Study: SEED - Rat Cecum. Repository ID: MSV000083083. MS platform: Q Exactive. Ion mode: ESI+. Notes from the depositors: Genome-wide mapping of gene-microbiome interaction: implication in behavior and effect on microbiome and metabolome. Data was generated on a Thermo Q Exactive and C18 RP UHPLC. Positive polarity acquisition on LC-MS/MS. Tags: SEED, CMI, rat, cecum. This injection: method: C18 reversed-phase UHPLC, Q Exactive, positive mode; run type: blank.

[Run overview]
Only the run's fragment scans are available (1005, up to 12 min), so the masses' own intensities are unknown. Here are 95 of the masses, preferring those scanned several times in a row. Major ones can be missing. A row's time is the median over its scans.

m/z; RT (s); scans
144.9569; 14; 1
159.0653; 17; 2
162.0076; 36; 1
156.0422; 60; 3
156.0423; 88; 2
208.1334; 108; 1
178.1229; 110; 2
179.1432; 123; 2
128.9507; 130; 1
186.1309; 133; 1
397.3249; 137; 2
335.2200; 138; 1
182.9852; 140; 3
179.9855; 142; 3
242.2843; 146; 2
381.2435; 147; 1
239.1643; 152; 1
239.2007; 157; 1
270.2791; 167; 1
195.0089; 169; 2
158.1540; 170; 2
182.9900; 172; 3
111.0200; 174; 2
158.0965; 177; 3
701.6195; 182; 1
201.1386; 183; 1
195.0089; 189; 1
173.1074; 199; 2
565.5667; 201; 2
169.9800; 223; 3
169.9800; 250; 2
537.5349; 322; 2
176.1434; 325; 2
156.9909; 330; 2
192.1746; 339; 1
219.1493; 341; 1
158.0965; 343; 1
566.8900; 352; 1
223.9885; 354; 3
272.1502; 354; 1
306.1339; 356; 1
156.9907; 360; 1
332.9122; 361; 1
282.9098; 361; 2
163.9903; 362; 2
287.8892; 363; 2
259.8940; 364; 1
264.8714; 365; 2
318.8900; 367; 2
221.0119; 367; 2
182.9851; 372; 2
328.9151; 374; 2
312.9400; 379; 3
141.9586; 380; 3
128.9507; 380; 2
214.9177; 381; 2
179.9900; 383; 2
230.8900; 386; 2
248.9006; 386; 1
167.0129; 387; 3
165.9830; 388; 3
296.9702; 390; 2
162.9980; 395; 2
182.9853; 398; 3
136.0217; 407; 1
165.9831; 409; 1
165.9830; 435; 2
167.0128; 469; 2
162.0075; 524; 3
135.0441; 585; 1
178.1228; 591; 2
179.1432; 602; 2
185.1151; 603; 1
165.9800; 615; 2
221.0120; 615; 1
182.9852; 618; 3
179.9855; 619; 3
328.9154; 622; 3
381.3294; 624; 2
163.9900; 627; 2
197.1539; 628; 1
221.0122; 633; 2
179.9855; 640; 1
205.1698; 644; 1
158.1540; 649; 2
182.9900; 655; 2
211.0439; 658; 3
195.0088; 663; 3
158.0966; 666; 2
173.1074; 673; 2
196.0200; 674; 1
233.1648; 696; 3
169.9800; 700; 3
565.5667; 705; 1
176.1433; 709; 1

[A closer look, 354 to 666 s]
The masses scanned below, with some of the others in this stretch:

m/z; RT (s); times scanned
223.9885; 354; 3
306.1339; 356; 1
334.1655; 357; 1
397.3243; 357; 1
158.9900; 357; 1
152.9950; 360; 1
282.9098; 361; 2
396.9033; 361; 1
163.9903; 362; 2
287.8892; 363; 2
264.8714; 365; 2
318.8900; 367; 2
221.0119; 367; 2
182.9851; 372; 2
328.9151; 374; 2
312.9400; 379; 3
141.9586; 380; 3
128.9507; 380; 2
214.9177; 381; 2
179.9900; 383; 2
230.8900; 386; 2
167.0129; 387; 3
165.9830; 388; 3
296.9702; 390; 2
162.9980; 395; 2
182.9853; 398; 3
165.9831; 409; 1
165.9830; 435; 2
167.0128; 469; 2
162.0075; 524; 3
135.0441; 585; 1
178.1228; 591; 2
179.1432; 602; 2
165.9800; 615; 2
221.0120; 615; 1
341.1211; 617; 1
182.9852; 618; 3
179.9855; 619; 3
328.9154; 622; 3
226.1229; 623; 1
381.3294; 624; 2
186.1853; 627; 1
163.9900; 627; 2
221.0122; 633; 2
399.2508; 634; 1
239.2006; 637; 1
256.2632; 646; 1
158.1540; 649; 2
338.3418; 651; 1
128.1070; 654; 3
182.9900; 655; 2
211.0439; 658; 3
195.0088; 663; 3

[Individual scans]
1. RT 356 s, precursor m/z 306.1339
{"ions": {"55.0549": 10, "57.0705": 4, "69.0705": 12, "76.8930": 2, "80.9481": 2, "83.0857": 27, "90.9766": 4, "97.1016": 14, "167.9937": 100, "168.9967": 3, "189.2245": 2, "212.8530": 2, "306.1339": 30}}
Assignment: Ion formula probably C17H24NS2+. Confidence 0.51.
Assigned peaks:
  306.1339 C17H24NS2+ (precursor)
  167.9937 C7H6NS2+
  97.1016 C7H13+
  83.0857 C6H11+
  69.0705 C5H9+
  55.0549 C4H7+

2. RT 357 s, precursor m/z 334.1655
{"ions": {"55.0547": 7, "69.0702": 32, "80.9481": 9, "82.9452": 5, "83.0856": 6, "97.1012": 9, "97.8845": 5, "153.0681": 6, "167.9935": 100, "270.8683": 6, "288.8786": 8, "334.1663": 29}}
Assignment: Likely formula C19H27NS2 ([M+H]+, ion C19H28NS2+). Confidence 0.82. Class: Benzothiazoles.
Assigned peaks:
  334.1663 C19H28NS2+ (precursor)
  167.9935 C7H6NS2+
  97.1012 C7H13+
  83.0856 C6H11+
  69.0702 C5H9+
  55.0547 C4H7+

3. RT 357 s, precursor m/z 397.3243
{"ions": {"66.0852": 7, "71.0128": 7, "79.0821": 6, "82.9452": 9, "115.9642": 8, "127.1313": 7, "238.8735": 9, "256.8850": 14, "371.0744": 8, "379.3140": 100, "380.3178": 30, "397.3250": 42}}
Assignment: Mass differences fit H2O to 379.3140. No formula scored well. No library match.

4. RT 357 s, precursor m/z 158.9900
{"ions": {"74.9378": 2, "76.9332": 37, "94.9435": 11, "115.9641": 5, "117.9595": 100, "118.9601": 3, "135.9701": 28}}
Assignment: Likely inorganic or metal-containing ion. Confidence 0.80.

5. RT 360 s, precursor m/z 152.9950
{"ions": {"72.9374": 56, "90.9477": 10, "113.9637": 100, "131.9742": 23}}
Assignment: Likely inorganic or metal-containing ion. Confidence 0.80.

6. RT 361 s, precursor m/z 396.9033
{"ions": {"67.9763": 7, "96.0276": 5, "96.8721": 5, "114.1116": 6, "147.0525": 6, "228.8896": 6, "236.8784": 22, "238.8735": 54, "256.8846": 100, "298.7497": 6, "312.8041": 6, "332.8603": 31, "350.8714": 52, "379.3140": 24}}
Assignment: Likely inorganic or metal-containing ion. Confidence 0.80.

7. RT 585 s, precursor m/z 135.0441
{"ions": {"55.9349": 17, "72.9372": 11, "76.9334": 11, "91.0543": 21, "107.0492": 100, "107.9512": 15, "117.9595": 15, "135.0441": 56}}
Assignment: Ion formula C8H7O2+; adduct and structure open. Confidence 0.98.
Assigned peaks:
  135.0441 C8H7O2+ (precursor)
  107.0492 C7H7O+
  91.0543 C7H7+

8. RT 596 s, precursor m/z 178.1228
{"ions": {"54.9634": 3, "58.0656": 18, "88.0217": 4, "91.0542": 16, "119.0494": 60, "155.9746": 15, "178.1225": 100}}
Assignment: Ion formula C11H16NO+; adduct and structure open. Confidence 1.00.
Candidates for C11H16NO [M]+, with the chance of each:
  (3-formylphenyl)methyl-trimethylazanium, C[N+](C)(C)Cc1cccc(C=O)c1: 0.18
  (2-formylphenyl)methyl-trimethylazanium, C[N+](C)(C)Cc1ccccc1C=O: 0.18
  trimethyl(phenacyl)azanium, C[N+](C)(C)CC(=O)c1ccccc1: 0.16
  (4-formylphenyl)methyl-trimethylazanium, C[N+](C)(C)Cc1ccc(C=O)cc1: 0.04
  not listed: 0.44
Assigned peaks:
  178.1225 C11H16NO+ (precursor)
  119.0494 C8H7O+
  91.0542 C7H7+
  58.0656 C3H8N+

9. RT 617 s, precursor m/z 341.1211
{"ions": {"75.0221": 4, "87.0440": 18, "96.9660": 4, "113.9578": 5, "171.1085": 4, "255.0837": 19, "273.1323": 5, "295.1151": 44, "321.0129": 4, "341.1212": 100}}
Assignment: Likely formula C14H22O8 ([M+Na]+, ion C14H22NaO8+). Confidence 0.97.
Candidates for C14H22O8 [M+Na]+, with the chance of each:
  O=COCCCOC(=O)CCCCC(=O)OCCCOC=O (in silico): 0.07
  CC(COC(=O)CCCCC(=O)OCC(C)OC=O)OC=O (in silico): 0.04
  not listed: 0.89
Assigned peaks:
  341.1212 C14H22NaO8+ (precursor)
  295.1151 C13H20NaO6+
  273.1323 C13H21O6+
  255.0837 C10H16NaO6+
  87.0440 C4H7O2+

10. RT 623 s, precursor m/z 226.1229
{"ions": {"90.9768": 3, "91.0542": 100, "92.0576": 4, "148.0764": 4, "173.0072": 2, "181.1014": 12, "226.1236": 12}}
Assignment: Ion formula C15H16NO+; adduct and structure open. Confidence 1.00.
Assigned peaks:
  226.1236 C15H16NO+ (precursor)
  181.1014 C14H13+
  91.0542 C7H7+

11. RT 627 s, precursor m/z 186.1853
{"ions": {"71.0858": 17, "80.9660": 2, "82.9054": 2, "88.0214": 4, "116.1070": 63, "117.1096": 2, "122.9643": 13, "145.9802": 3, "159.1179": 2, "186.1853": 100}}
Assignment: Likely formula C11H23NO ([M+H]+, ion C11H24NO+). Confidence 0.95.
Candidates for C11H23NO [M+H]+, with the chance of each:
  CCC(C)CNC(=O)C(C)C(C)C (in silico): 0.12
  N-[(2S)-2-methylbutyl]hexanamide, CCCCCC(=O)NCC(C)CC: 0.08
  3-methyl-N-(2-methylbutyl)pentanamide, CCC(C)CNC(=O)CC(C)CC: 0.08
  N-pentylhexanamide, CCCCCNC(=O)CCCCC: 0.07
  not listed: 0.65
Assigned peaks:
  186.1853 C11H24NO+ (precursor)
  116.1070 C6H14NO+
  71.0858 C5H11+

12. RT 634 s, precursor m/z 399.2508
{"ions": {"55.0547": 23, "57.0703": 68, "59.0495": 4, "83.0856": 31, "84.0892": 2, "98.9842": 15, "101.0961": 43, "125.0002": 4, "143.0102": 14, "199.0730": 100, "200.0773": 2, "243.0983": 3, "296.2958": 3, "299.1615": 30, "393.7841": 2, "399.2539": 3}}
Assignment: [M+H]+ of C18H39O7P: Tri(butoxyethyl)phosphate, CCCCOCCOP(=O)(OCCOCCCC)OCCOCCCC, or an isomer much like it. Confidence 0.96. Class: Organic phosphoric acids and derivatives.
Candidates for C18H39O7P [M+H]+, with the chance of each:
  Tri(butoxyethyl)phosphate, CCCCOCCOP(=O)(OCCOCCCC)OCCOCCCC: 0.48
  not listed: 0.52
Assigned peaks:
  399.2539 C18H40O7P+ (precursor)
  299.1615 C12H28O6P+
  199.0730 C6H16O5P+
  143.0102 C2H8O5P+
  101.0961 C6H13O+
  98.9842 H4O4P+
  83.0856 C6H11+
  57.0703 C4H9+
  55.0547 C4H7+

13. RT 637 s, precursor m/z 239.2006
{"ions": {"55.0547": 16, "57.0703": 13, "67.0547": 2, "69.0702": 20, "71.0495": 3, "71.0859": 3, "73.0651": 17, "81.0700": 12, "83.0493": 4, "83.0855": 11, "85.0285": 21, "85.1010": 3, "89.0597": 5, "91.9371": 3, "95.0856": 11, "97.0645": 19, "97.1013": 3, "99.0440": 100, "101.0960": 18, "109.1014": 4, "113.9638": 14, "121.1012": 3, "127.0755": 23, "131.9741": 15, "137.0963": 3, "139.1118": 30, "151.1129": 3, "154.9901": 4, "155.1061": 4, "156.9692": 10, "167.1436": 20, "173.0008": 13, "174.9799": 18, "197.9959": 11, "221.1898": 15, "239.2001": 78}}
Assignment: Ion formula C15H27O2+; adduct and structure open. Confidence 1.00.
Assigned peaks:
  239.2001 C15H27O2+ (precursor)
  221.1898 C15H25O+
  167.1436 C11H19O+
  155.1061 C9H15O2+
  139.1118 C9H15O+
  127.0755 C7H11O2+
  101.0960 C6H13O+
  99.0440 C5H7O2+
  97.0645 C6H9O+
  95.0856 C7H11+
  85.0285 C4H5O2+
  83.0855 C6H11+
  81.0700 C6H9+
  73.0651 C4H9O+
  69.0702 C5H9+
  57.0703 C4H9+
  55.0547 C4H7+

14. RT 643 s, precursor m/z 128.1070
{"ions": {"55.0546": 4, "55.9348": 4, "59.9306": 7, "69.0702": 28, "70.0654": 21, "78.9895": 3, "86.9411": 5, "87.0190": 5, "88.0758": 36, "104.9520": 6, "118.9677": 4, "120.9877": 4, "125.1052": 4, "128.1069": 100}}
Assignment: Ion formula C7H14NO+; adduct and structure open. Confidence 0.99.
Assigned peaks:
  128.1069 C7H14NO+ (precursor)
  88.0758 C4H10NO+
  70.0654 C4H8N+
  69.0702 C5H9+
  55.0546 C4H7+

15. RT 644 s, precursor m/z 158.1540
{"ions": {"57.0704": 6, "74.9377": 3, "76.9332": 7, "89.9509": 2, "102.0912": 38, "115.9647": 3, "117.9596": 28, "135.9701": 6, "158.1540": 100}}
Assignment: Likely formula C9H19NO ([M+H]+, ion C9H20NO+). Confidence 0.90.
Assigned peaks:
  158.1540 C9H20NO+ (precursor)
  102.0912 C5H12NO+
  57.0704 C4H9+

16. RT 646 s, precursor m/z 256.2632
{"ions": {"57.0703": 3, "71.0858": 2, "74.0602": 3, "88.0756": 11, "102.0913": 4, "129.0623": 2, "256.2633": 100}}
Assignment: [M+H]+ of C16H33NO. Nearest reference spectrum Palmitamide, CCCCCCCCCCCCCCCC(N)=O; the fit is partial, so an isomer is as likely. Branching and double-bond position are not determined by this spectrum. Class: Fatty Acyls.
Assigned peaks:
  256.2633 C16H34NO+ (precursor)
  102.0913 C5H12NO+
  88.0756 C4H10NO+
  74.0602 C3H8NO+
  71.0858 C5H11+
  57.0703 C4H9+

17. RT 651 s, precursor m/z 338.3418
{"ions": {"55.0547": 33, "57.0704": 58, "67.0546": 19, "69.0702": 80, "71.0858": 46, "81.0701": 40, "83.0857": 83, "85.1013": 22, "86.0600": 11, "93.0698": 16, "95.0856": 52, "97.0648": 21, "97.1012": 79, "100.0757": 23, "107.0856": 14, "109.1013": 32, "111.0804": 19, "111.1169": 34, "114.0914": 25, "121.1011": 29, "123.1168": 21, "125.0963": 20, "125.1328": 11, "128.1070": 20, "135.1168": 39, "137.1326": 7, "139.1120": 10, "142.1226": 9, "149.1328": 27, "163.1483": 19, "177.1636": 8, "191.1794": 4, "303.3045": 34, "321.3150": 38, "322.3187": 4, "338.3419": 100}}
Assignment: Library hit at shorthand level: FA 22:1 amide | C22H43NO | [M+H]+. Double-bond position and branching are not determined.
Assigned peaks:
  338.3419 C22H44NO+ (precursor)
  321.3150 C22H41O+
  303.3045 C22H39+
  177.1636 C13H21+
  163.1483 C12H19+
  149.1328 C11H17+
  142.1226 C8H16NO+
  139.1120 C9H15O+
  137.1326 C10H17+
  135.1168 C10H15+
  128.1070 C7H14NO+
  125.1328 C9H17+
  125.0963 C8H13O+
  123.1168 C9H15+
  121.1011 C9H13+
  114.0914 C6H12NO+
  111.1169 C8H15+
  111.0804 C7H11O+
  109.1013 C8H13+
  107.0856 C8H11+
  100.0757 C5H10NO+
  97.1012 C7H13+
  97.0648 C6H9O+
  95.0856 C7H11+
  93.0698 C7H9+
  86.0600 C4H8NO+
  85.1013 C6H13+
  83.0857 C6H11+
  81.0701 C6H9+
  71.0858 C5H11+
  69.0702 C5H9+
  67.0546 C5H7+
  57.0704 C4H9+
  55.0547 C4H7+

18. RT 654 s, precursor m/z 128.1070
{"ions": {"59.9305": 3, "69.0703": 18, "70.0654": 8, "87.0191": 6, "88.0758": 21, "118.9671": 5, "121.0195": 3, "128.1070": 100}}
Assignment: Ion formula C7H14NO+; adduct and structure open. Confidence 0.99.
Assigned peaks:
  128.1070 C7H14NO+ (precursor)
  88.0758 C4H10NO+
  70.0654 C4H8N+
  69.0703 C5H9+

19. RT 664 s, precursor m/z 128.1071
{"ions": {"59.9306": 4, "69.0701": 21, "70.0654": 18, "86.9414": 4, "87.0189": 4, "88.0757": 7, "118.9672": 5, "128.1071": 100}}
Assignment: Ion formula C7H14NO+; adduct and structure open. Confidence 0.99.
Assigned peaks:
  128.1071 C7H14NO+ (precursor)
  88.0757 C4H10NO+
  70.0654 C4H8N+
  69.0701 C5H9+

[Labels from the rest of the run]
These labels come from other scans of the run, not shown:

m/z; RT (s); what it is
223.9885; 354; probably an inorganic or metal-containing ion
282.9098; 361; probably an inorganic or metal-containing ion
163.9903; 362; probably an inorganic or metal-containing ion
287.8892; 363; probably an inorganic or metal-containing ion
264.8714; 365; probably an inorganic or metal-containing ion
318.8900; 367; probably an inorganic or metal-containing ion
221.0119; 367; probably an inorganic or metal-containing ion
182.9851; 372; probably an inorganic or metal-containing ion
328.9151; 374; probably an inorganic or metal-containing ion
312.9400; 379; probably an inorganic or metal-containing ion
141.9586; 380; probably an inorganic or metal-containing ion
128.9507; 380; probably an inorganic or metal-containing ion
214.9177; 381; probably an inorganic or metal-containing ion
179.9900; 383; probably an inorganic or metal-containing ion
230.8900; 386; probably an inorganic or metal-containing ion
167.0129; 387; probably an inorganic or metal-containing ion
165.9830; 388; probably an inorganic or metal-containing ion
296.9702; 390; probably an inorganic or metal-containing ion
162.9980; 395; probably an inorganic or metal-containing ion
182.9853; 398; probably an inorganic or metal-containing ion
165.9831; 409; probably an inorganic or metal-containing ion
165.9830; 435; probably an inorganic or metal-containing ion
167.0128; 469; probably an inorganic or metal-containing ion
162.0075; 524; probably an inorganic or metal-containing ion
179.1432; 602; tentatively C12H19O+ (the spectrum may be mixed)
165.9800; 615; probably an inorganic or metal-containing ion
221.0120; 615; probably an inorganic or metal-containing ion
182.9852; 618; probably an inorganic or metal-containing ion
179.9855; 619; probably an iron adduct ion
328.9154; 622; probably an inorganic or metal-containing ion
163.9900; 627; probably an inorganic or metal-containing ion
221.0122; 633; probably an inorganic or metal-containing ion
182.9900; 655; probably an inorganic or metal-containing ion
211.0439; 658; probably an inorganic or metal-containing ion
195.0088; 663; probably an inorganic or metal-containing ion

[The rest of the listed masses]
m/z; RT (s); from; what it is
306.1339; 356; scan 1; tentatively C17H24NS2+
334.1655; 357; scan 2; probably C19H27NS2 [M+H]+
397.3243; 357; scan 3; unknown
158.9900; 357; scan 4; probably an inorganic or metal-containing ion
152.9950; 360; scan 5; probably an inorganic or metal-containing ion
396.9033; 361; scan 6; probably an inorganic or metal-containing ion
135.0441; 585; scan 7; C8H7O2+
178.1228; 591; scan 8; C11H16NO+
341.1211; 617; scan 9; probably C14H22O8 [M+Na]+
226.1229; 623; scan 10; C15H16NO+
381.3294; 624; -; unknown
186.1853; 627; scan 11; probably C11H23NO [M+H]+
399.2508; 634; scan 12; Tri(butoxyethyl)phosphate or an isomer, C18H39O7P [M+H]+, usually a lab contaminant
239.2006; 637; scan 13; C15H27O2+
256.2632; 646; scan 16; tentatively Palmitamide or an isomer, C16H33NO [M+H]+, usually a lab contaminant
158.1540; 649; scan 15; probably C9H19NO [M+H]+
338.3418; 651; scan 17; putatively FA 22:1 amide, C22H43NO [M+H]+, usually a lab contaminant
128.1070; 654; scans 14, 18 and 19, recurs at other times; C7H14NO+ (perhaps background, or a peak's tail)